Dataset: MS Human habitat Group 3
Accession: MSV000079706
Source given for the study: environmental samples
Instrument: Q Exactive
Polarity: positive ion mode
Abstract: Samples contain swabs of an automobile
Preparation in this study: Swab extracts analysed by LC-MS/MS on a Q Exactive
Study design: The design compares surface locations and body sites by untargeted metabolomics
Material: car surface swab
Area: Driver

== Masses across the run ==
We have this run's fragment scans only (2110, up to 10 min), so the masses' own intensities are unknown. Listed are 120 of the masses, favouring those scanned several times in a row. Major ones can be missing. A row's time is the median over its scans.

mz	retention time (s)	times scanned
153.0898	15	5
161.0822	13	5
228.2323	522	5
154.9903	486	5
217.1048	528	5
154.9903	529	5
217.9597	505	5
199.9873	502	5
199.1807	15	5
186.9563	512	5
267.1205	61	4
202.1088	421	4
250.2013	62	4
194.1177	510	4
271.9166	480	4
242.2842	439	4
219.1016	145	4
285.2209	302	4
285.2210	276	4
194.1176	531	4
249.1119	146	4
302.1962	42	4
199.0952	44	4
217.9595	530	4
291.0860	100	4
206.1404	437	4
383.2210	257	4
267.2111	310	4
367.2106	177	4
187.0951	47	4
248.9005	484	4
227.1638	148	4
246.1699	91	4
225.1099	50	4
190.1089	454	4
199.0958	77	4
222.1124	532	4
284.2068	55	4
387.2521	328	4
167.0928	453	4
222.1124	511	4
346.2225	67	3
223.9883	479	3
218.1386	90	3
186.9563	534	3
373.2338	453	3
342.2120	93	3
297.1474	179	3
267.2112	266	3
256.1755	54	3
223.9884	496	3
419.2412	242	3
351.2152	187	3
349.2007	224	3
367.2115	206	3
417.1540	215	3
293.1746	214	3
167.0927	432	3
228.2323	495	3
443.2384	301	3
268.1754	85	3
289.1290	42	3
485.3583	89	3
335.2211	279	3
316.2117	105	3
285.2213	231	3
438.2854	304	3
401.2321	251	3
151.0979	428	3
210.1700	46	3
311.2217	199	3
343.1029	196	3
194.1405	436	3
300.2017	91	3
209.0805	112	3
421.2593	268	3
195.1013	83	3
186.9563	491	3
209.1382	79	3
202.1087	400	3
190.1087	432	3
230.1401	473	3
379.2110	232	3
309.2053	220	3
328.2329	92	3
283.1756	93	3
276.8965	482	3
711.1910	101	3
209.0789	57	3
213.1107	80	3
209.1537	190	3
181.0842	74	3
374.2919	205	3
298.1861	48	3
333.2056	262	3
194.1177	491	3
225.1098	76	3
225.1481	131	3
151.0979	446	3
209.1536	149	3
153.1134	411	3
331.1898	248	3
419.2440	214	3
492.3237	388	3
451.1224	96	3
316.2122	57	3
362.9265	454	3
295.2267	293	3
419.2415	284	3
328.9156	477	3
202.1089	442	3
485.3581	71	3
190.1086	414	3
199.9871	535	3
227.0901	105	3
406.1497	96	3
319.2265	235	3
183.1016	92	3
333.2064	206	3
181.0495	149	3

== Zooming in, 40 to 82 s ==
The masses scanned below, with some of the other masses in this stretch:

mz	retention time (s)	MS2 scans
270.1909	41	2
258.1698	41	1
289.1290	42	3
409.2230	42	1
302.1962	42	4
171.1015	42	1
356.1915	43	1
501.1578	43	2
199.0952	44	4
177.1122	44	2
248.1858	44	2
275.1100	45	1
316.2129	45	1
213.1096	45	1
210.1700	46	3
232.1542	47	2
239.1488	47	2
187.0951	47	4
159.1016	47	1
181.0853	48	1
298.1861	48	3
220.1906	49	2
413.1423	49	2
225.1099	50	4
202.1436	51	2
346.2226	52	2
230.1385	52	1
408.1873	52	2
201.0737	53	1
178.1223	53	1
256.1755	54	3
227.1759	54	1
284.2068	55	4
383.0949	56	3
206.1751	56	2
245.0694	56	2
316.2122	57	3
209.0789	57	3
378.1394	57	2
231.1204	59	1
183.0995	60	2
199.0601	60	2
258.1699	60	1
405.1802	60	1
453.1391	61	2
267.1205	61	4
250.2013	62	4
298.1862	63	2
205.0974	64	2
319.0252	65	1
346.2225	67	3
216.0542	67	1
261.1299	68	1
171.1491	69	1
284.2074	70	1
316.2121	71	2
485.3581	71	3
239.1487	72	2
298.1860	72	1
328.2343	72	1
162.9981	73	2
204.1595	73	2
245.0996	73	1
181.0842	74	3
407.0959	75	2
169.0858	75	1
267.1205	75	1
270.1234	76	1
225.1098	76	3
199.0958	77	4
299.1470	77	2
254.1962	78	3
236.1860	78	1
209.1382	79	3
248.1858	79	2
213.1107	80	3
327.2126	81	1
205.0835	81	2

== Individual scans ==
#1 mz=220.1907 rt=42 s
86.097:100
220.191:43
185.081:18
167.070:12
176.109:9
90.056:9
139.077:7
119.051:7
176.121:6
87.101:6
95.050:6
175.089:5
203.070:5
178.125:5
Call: Ion formula C11H26NO3+; adduct and structure open. This ion alone may not settle the call.
Peak formulas, by exact mass:
m/z 86.097 C5H12N+
m/z 90.056 C3H8NO2+
m/z 220.191 C11H26NO3+ (precursor)

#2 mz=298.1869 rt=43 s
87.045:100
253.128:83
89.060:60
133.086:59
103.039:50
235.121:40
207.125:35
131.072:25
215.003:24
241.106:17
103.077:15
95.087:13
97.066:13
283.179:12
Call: Tentative composition C12H28NO7+.
Peak formulas, by exact mass:
m/z 87.045 C4H7O2+
m/z 89.060 C4H9O2+
m/z 103.039 C4H7O3+
m/z 133.086 C6H13O3+
m/z 207.125 C12H17NO2+•
m/z 253.128 C10H21O7+ (C2H7N lost)

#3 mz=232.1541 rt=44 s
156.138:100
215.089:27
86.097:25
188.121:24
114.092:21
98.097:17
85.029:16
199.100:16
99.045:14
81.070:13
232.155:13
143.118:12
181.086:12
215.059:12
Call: Tentative composition C11H22NO4+.
Peak formulas, by exact mass:
m/z 81.070 C6H9+
m/z 85.029 C4H5O2+
m/z 86.097 C5H12N+
m/z 98.097 C6H12N+
m/z 114.092 C6H12NO+
m/z 156.138 C9H18NO+ (C2H4O3 lost)
m/z 232.155 C11H22NO4+ (precursor)

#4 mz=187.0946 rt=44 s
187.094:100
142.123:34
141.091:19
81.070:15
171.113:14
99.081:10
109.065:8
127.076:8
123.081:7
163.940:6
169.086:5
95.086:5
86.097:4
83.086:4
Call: By mass alone: 141.091 C8H13O2+.

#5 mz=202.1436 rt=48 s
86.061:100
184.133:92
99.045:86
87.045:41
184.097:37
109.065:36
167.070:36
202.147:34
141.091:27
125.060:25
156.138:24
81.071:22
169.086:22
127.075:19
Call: Ion C10H20NO3+, likely [M+H]+ of C10H19NO3; structure open.
Peak formulas, by exact mass:
m/z 81.071 C6H9+
m/z 86.061 C4H8NO+
m/z 87.045 C4H7O2+
m/z 99.045 C5H7O2+
m/z 109.065 C7H9O+
m/z 125.060 C7H9O2+
m/z 127.075 C7H11O2+ (C3H9NO lost)
m/z 141.091 C8H13O2+ (C2H7NO lost)
m/z 156.138 C9H18NO+ (CH2O2 lost)
m/z 184.133 C10H18NO2+ (H2O lost)

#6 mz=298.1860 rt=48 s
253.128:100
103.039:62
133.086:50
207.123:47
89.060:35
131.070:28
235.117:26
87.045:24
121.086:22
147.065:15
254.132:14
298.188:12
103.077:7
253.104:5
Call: Ion C12H28NO7+, likely [M+NH4]+ of C12H24O7; structure open.
Peak formulas, by exact mass:
m/z 87.045 C4H7O2+
m/z 89.060 C4H9O2+
m/z 103.039 C4H7O3+
m/z 121.086 C5H13O3+
m/z 131.070 C6H11O3+
m/z 133.086 C6H13O3+
m/z 147.065 C6H11O4+
m/z 207.123 C9H19O5+ (C3H9NO2 lost)
m/z 235.117 C10H19O6+
m/z 253.128 C10H21O7+ (C2H7N lost)
m/z 298.188 C12H28NO7+ (precursor)
Ranked candidates for C12H24O7 [M+NH4]+:
CCOC(=O)COCCOCCOCCOCCO, p=0.48
none of these, p=0.52

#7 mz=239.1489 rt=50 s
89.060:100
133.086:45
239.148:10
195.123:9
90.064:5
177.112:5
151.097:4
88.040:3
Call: Ion formula C10H23O6+; adduct and structure open. Class: Organooxygen compounds. May be an in-source fragment.
Peak formulas, by exact mass:
m/z 89.060 C4H9O2+
m/z 133.086 C6H13O3+
m/z 151.097 C6H15O4+ (C4H8O2 lost)
m/z 177.112 C8H17O4+ (C2H6O2 lost)
m/z 195.123 C8H19O5+ (C2H4O lost)
m/z 239.148 C10H23O6+ (precursor)

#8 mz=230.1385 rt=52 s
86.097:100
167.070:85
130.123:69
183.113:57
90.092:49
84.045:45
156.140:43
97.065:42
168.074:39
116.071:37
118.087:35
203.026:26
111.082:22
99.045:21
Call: Tentative composition C11H20NO4+.
Peak formulas, by exact mass:
m/z 84.045 C4H6NO+
m/z 86.097 C5H12N+
m/z 90.092 C4H12NO+
m/z 97.065 C6H9O+
m/z 116.071 C5H10NO2+
m/z 118.087 C5H12NO2+
m/z 130.123 C7H16NO+
m/z 167.070 C9H11O3+

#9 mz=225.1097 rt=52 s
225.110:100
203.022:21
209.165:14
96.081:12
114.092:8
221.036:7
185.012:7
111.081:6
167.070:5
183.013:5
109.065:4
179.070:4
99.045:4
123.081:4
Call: Tentative composition C10H18NaO4+.

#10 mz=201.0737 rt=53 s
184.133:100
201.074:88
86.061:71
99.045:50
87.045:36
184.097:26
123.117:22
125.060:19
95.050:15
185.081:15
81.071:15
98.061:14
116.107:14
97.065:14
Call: Tentative composition C7H14NaO5+. This spectrum alone may not be enough to confirm it. Much of the strong signal is not assigned to this ion.

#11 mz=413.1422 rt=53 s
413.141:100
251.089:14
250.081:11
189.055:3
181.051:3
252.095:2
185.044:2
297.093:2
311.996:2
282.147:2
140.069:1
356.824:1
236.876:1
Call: [M+Na]+ of C17H26O10; a weak lead is COc1cc(CC(O)CO)cc(OC)c1OC1OC(CO)C(O)C(O)C1O or something close to it.
Peak formulas, by exact mass:
m/z 185.044 C8H9O5+
m/z 189.055 C11H9O3+
m/z 250.081 C11H15NaO5+•
m/z 251.089 C11H16NaO5+
m/z 282.147 C15H22O5+•
m/z 413.141 C17H26NaO10+ (precursor)

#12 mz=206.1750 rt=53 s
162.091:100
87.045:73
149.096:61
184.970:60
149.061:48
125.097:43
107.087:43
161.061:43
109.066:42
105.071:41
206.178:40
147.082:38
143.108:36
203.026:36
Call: Ion C10H24NO3+, likely [M+NH4]+ of C10H20O3; structure open. Much of the strong signal is not assigned to this ion.

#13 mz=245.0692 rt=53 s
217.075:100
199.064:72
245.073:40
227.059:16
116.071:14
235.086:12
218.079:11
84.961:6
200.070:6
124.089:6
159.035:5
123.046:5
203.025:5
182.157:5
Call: Likely metal adduct ion.

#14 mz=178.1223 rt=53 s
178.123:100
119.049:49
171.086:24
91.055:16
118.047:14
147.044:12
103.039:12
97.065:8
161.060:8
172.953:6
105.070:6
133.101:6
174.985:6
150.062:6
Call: Tentative composition C11H16NO+.

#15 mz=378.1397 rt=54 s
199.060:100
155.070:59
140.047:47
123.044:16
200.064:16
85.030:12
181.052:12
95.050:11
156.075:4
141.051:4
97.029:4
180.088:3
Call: [M+NH4]+ of C15H20O10: Glucosyringic acid, COc1cc(C(=O)O)cc(OC)c1OC1OC(CO)C(O)C(O)C1O, or an isomer much like it. Class: Tannins.
Peak formulas, by exact mass:
m/z 123.044 C7H7O2+
m/z 140.047 C7H8O3+•
m/z 155.070 C8H11O3+
m/z 181.052 C12H7NO+•
m/z 199.060 C9H11O5+
Ranked candidates for C15H20O10 [M+NH4]+:
Glucosyringic acid, COc1cc(C(=O)O)cc(OC)c1OC1OC(CO)C(O)C(O)C1O, p=0.40
Benzoic acid + 1O, 2MeO, O-Hex, COc1cc(C(=O)OC2OC(CO)C(O)C(O)C2O)cc(OC)c1O, p=0.12
none of these, p=0.48

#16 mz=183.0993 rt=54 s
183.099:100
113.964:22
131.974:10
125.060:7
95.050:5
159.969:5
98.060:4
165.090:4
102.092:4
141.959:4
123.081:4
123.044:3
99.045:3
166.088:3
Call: By mass alone: 125.060 C7H9O2+, 123.044 C7H7O2+, 102.092 C5H12NO+.

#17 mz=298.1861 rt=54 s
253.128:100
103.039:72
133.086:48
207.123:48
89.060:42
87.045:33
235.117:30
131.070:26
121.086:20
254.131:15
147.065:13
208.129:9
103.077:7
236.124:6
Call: Ion C12H28NO7+, likely [M+NH4]+ of C12H24O7; structure open.
Peak formulas, by exact mass:
m/z 87.045 C4H7O2+
m/z 89.060 C4H9O2+
m/z 103.039 C4H7O3+
m/z 121.086 C5H13O3+
m/z 131.070 C6H11O3+
m/z 133.086 C6H13O3+
m/z 147.065 C6H11O4+
m/z 207.123 C9H19O5+ (C3H9NO2 lost)
m/z 235.117 C10H19O6+
m/z 253.128 C10H21O7+ (C2H7N lost)
Ranked candidates for C12H24O7 [M+NH4]+:
CCOC(=O)COCCOCCOCCOCCO, p=0.48
none of these, p=0.52

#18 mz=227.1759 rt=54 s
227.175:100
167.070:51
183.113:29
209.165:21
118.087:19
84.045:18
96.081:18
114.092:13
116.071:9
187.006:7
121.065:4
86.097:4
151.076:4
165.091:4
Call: Ion formula C12H23N2O2+; adduct and structure open.
Peak formulas, by exact mass:
m/z 84.045 C4H6NO+
m/z 86.097 C5H12N+
m/z 96.081 C6H10N+
m/z 114.092 C6H12NO+
m/z 116.071 C5H10NO2+
m/z 118.087 C5H12NO2+
m/z 121.065 C8H9O+
m/z 183.113 C9H15N2O2+ (C3H8 lost)
m/z 209.165 C12H21N2O+ (H2O lost)
m/z 227.175 C12H23N2O2+ (precursor)

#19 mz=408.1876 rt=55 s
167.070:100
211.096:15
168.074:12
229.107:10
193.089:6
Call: Elutes with scan 11, and the two masses fit one molecule, C17H26O10, as [M+Na]+ there and [M+NH4]+ here. [M+NH4]+ of C17H26O10; a weak lead is COc1cc(CC(O)CO)cc(OC)c1OC1OC(CO)C(O)C(O)C1O or something close to it.
Peak formulas, by exact mass:
m/z 167.070 C9H11O3+
m/z 211.096 C11H15O4+
m/z 229.107 C11H17O5+

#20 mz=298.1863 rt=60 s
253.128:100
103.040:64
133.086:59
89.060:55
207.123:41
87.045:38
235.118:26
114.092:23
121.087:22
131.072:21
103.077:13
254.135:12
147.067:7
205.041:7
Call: Ion formula C12H28NO7+; adduct and structure open. Class: Carboxylic acids and derivatives.
Peak formulas, by exact mass:
m/z 87.045 C4H7O2+
m/z 89.060 C4H9O2+
m/z 103.040 C4H7O3+
m/z 133.086 C6H13O3+
m/z 207.123 C9H19O5+ (C3H9NO2 lost)
m/z 235.118 C10H19O6+
m/z 253.128 C10H21O7+ (C2H7N lost)

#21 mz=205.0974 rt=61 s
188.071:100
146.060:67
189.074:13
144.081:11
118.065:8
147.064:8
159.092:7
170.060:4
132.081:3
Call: C11H12N2O2, seen as [M+H]+. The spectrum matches Tryptophan, NC(Cc1c[nH]c2ccccc12)C(=O)O (MSI level 2). The spectrum does not separate it from O=C(O)CNCc1c[nH]c2ccccc12. Class: Organoheterocyclic compounds > Indoles and derivatives.
Peak formulas, by exact mass:
m/z 118.065 C8H8N+ (C3H5NO2 lost)
m/z 132.081 C9H10N+ (C2H3NO2 lost)
m/z 144.081 C10H10N+ (CH3NO2 lost)
m/z 146.060 C9H8NO+ (C2H5NO lost)
m/z 159.092 C10H11N2+ (CH2O2 lost)
m/z 170.060 C11H8NO+ (H2O + NH3 lost)
m/z 188.071 C11H10NO2+ (NH3 lost)

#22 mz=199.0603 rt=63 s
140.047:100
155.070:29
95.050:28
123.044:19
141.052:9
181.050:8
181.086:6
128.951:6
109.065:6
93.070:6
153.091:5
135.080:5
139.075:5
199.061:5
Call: Tentative: Syringic acid (C9H10O5, [M+H]+), COc1cc(C(=O)O)cc(OC)c1O, or a close isomer. (Benzenoids / Benzene and substituted derivatives).
Peak formulas, by exact mass:
m/z 95.050 C6H7O+
m/z 123.044 C7H7O2+ (C2H4O3 lost)
m/z 140.047 C7H8O3+•
m/z 155.070 C8H11O3+ (CO2 lost)
m/z 181.050 C9H9O4+ (H2O lost)
m/z 199.061 C9H11O5+ (precursor)

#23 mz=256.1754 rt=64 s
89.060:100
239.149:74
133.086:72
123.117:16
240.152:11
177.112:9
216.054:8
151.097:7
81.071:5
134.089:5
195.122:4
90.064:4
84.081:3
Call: [M+NH4]+ of C10H22O6, probably pentaethylene glycol, OCCOCCOCCOCCOCCO. Class: Organooxygen compounds.
Peak formulas, by exact mass:
m/z 81.071 C6H9+
m/z 89.060 C4H9O2+ (*CCOCCO)
m/z 123.117 C9H15+
m/z 133.086 C6H13O3+ (*CCOCCOCCO)
m/z 151.097 C6H15O4+ (*OCCOCCOCCO)
m/z 177.112 C8H17O4+ (*CCOCCOCCOCCO)
m/z 195.122 C8H19O5+ (*OCCOCCOCCOCCO)
m/z 239.149 C10H23O6+ (NH3 lost)
Ranked candidates for C10H22O6 [M+NH4]+:
pentaethylene glycol, OCCOCCOCCOCCOCCO, p=0.89
none of these, p=0.11

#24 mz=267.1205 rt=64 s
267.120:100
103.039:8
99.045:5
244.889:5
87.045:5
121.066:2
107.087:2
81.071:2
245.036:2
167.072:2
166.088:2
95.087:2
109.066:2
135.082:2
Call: Tentative composition C12H20NaO5+. This spectrum alone may not be enough to confirm it.

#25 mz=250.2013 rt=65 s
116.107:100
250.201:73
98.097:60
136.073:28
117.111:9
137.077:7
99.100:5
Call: Ion C12H28NO4+, likely [M+H]+ of C12H27NO4; structure open. Class: Organooxygen compounds.
Peak formulas, by exact mass:
m/z 98.097 C6H12N+
m/z 116.107 C6H14NO+
m/z 250.201 C12H28NO4+ (precursor)

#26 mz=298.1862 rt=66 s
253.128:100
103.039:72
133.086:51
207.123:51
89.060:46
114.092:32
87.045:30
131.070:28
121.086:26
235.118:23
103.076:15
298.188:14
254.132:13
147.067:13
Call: Ion formula C12H28NO7+; adduct and structure open. Class: Carboxylic acids and derivatives.
Peak formulas, by exact mass:
m/z 87.045 C4H7O2+
m/z 89.060 C4H9O2+
m/z 103.039 C4H7O3+
m/z 103.076 C5H11O2+
m/z 121.086 C5H13O3+
m/z 131.070 C6H11O3+
m/z 133.086 C6H13O3+
m/z 207.123 C9H19O5+ (C3H9NO2 lost)
m/z 235.118 C10H19O6+
m/z 253.128 C10H21O7+ (C2H7N lost)
m/z 298.188 C12H28NO7+ (precursor)

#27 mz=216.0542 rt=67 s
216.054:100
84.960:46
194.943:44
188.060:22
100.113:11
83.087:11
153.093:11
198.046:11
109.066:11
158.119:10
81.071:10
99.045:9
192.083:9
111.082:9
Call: Precursor loses CO to 188.060.

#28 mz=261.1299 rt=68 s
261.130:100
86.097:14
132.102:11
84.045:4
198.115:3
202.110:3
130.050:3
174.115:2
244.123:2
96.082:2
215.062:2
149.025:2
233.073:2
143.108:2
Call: No confident match or formula.

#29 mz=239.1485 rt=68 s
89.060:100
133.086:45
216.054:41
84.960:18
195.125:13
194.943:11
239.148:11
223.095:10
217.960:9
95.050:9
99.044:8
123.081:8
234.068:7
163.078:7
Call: Tentative composition C10H23O6+. May be an in-source fragment.
Peak formulas, by exact mass:
m/z 89.060 C4H9O2+
m/z 95.050 C6H7O+
m/z 99.044 C5H7O2+
m/z 123.081 C8H11O+
m/z 133.086 C6H13O3+
m/z 239.148 C10H23O6+ (precursor)

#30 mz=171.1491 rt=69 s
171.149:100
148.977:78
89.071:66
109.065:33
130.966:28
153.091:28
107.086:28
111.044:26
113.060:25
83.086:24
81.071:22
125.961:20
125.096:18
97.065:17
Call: Tentative composition C9H19N2O+. Much of the strong signal is not assigned to this ion.

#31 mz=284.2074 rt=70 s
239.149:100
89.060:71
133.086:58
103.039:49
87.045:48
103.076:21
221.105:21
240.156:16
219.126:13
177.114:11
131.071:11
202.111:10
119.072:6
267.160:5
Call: Ion C12H30NO6+, likely [M+NH4]+ of C12H26O6; structure open.
Peak formulas, by exact mass:
m/z 87.045 C4H7O2+
m/z 89.060 C4H9O2+
m/z 103.039 C4H7O3+
m/z 103.076 C5H11O2+
m/z 131.071 C6H11O3+
m/z 133.086 C6H13O3+
m/z 239.149 C10H23O6+ (C2H7N lost)

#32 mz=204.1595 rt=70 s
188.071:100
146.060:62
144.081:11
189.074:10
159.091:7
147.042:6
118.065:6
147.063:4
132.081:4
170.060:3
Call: Tentative composition C10H22NO3+. This spectrum alone may not be enough to confirm it. Much of the strong signal is not assigned to this ion.

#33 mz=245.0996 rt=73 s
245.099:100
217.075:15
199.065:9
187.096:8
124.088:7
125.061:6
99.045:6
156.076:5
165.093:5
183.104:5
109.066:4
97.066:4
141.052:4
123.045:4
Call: Ion formula C9H18NaO6+; adduct and structure open. This ion alone may not settle the call.

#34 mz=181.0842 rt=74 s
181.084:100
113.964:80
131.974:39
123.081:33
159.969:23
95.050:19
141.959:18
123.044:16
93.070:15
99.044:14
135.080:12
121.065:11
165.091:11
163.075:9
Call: Tentative composition C8H14NaO3+. This ion alone may not settle the call.

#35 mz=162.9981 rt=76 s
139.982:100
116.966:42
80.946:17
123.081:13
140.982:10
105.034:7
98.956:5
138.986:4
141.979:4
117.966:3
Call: Likely inorganic or metal-containing ion.

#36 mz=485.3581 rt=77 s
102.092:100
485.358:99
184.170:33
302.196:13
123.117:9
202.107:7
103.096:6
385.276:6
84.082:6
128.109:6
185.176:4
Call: [M+H]+ of C26H48N2O6, probably CC1(C)CC(OC(=O)CCC(=O)OC2CC(C)(C)N(CCO)C(C)(C)C2)CC(C)(C)N1CCO. Class: Piperidines.
Peak formulas, by exact mass:
m/z 102.092 C5H12NO+
m/z 123.117 C9H15+
m/z 184.170 C11H22NO+ (*C1CC(C)(C)N(CCO)C(C)(C)C1)
m/z 202.107 C9H16NO4+
m/z 302.196 C15H28NO5+ (*OC(=O)CCC(=O)OC1CC(C)(C)N(CCO)C(C)(C)C1)
m/z 485.358 C26H49N2O6+ (precursor)
Ranked candidates for C26H48N2O6 [M+H]+:
CC1(C)CC(OC(=O)CCC(=O)OC2CC(C)(C)N(CCO)C(C)(C)C2)CC(C)(C)N1CCO, p=0.71
CCON1C(C)(C)CC(OC(=O)CCC(=O)OC2CC(C)(C)N(OCC)C(C)(C)C2)CC1(C)C, p=0.04
none of these, p=0.25

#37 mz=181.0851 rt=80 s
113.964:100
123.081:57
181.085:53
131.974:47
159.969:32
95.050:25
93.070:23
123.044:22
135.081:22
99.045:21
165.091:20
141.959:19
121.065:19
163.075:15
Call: Tentative composition C10H13O3+.
Peak formulas, by exact mass:
m/z 93.070 C7H9+ (C3H4O3 lost)
m/z 95.050 C6H7O+ (C4H6O2 lost)
m/z 99.045 C5H7O2+ (C5H6O lost)
m/z 121.065 C8H9O+ (C2H4O2 lost)
m/z 123.044 C7H7O2+ (C3H6O lost)
m/z 123.081 C8H11O+ (C2H2O2 lost)
m/z 135.081 C9H11O+ (CH2O2 lost)
m/z 163.075 C10H11O2+ (H2O lost)
m/z 181.085 C10H13O3+ (precursor)

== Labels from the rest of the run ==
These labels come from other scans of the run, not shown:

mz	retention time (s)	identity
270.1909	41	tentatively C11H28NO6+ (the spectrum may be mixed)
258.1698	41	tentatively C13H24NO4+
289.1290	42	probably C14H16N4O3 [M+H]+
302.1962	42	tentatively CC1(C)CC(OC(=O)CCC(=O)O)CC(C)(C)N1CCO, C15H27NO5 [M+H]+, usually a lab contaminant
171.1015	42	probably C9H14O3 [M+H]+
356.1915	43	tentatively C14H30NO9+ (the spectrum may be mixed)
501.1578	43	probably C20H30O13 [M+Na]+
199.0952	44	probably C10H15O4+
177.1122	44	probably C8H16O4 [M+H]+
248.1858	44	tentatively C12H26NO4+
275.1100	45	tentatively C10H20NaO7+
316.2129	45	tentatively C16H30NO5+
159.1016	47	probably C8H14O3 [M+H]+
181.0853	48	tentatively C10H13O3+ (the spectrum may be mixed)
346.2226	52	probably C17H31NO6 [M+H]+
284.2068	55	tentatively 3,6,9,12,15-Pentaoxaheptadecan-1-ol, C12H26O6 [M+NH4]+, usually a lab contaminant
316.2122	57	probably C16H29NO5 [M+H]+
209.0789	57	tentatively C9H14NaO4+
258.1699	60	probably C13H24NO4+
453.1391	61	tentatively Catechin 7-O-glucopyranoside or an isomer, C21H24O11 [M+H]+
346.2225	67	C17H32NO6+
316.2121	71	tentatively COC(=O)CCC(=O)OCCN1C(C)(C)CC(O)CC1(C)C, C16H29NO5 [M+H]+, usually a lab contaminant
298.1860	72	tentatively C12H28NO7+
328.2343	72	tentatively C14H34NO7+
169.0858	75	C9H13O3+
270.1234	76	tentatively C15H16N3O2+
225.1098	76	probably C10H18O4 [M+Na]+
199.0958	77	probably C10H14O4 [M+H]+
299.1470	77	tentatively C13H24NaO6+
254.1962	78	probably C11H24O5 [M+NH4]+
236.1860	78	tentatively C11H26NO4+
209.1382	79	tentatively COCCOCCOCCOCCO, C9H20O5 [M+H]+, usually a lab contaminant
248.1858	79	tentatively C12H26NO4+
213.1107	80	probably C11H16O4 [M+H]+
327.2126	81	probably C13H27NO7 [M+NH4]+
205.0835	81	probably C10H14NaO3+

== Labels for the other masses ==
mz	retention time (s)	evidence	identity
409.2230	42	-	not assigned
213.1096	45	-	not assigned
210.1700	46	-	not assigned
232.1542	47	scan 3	tentatively C11H22NO4+
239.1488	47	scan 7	C10H23O6+
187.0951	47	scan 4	not assigned
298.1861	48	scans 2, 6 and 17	probably C12H24O7 [M+NH4]+
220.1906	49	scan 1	probably C11H26NO3+
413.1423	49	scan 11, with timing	probably [M+Na]+ of the molecule that gives 408.1873 (tentatively COc1cc(CC(O)CO)cc(OC)c1OC1OC(CO)C(O)C(O)C1O or an isomer)
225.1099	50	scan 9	tentatively C10H18NaO4+
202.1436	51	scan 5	probably C10H19NO3 [M+H]+
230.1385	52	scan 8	tentatively C11H20NO4+
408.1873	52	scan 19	tentatively COc1cc(CC(O)CO)cc(OC)c1OC1OC(CO)C(O)C(O)C1O or an isomer, C17H26O10 [M+NH4]+
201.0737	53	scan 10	tentatively C7H14NaO5+ (the spectrum may be mixed)
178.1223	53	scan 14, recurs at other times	tentatively C11H16NO+ (perhaps background, or a peak's tail)
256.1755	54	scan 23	likely pentaethylene glycol, C10H22O6 [M+NH4]+, usually a lab contaminant
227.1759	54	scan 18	C12H23N2O2+
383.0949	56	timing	probably [M+Na]+ of the molecule that gives 378.1394 (Glucosyringic acid or an isomer)
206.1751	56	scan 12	probably C10H20O3 [M+NH4]+ (the spectrum may be mixed)
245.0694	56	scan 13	probably a metal adduct ion
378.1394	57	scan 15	Glucosyringic acid or an isomer, C15H20O10 [M+NH4]+
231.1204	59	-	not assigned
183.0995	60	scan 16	not assigned
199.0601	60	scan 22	tentatively Syringic acid or an isomer, C9H10O5 [M+H]+
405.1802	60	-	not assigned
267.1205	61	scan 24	tentatively C12H20NaO5+
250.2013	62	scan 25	probably C12H27NO4 [M+H]+
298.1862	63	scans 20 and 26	C12H28NO7+
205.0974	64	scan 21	putatively Tryptophan or an isomer, C11H12N2O2 [M+H]+
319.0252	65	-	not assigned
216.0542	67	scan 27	not assigned
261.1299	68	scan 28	not assigned
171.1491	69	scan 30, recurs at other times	tentatively C9H19N2O+ (the spectrum may be mixed) (perhaps background, or a peak's tail)
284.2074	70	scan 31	probably C12H26O6 [M+NH4]+
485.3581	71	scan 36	likely CC1(C)CC(OC(=O)CCC(=O)OC2CC(C)(C)N(CCO)C(C)(C)C2)CC(C)(C)N1CCO, C26H48N2O6 [M+H]+, usually a lab contaminant
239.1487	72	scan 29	tentatively C10H23O6+
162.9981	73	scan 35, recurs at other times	probably an inorganic or metal-containing ion (perhaps background, or a peak's tail)
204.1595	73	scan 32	tentatively C10H22NO3+ (the spectrum may be mixed)
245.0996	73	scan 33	probably C9H18NaO6+
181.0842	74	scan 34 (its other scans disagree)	tentatively C8H14NaO3+
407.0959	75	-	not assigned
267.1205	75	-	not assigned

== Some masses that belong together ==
- At 52 s, 2 masses probably come from one molecule, tentatively COc1cc(CC(O)CO)cc(OC)c1OC1OC(CO)C(O)C(O)C1O or an isomer (C17H26O10): 408.1873 [M+NH4]+ and 413.1423 [M+Na]+.
- At 57 s, 2 masses probably come from one molecule, Glucosyringic acid or an isomer (C15H20O10): 378.1394 [M+NH4]+ and 383.0949 [M+Na]+.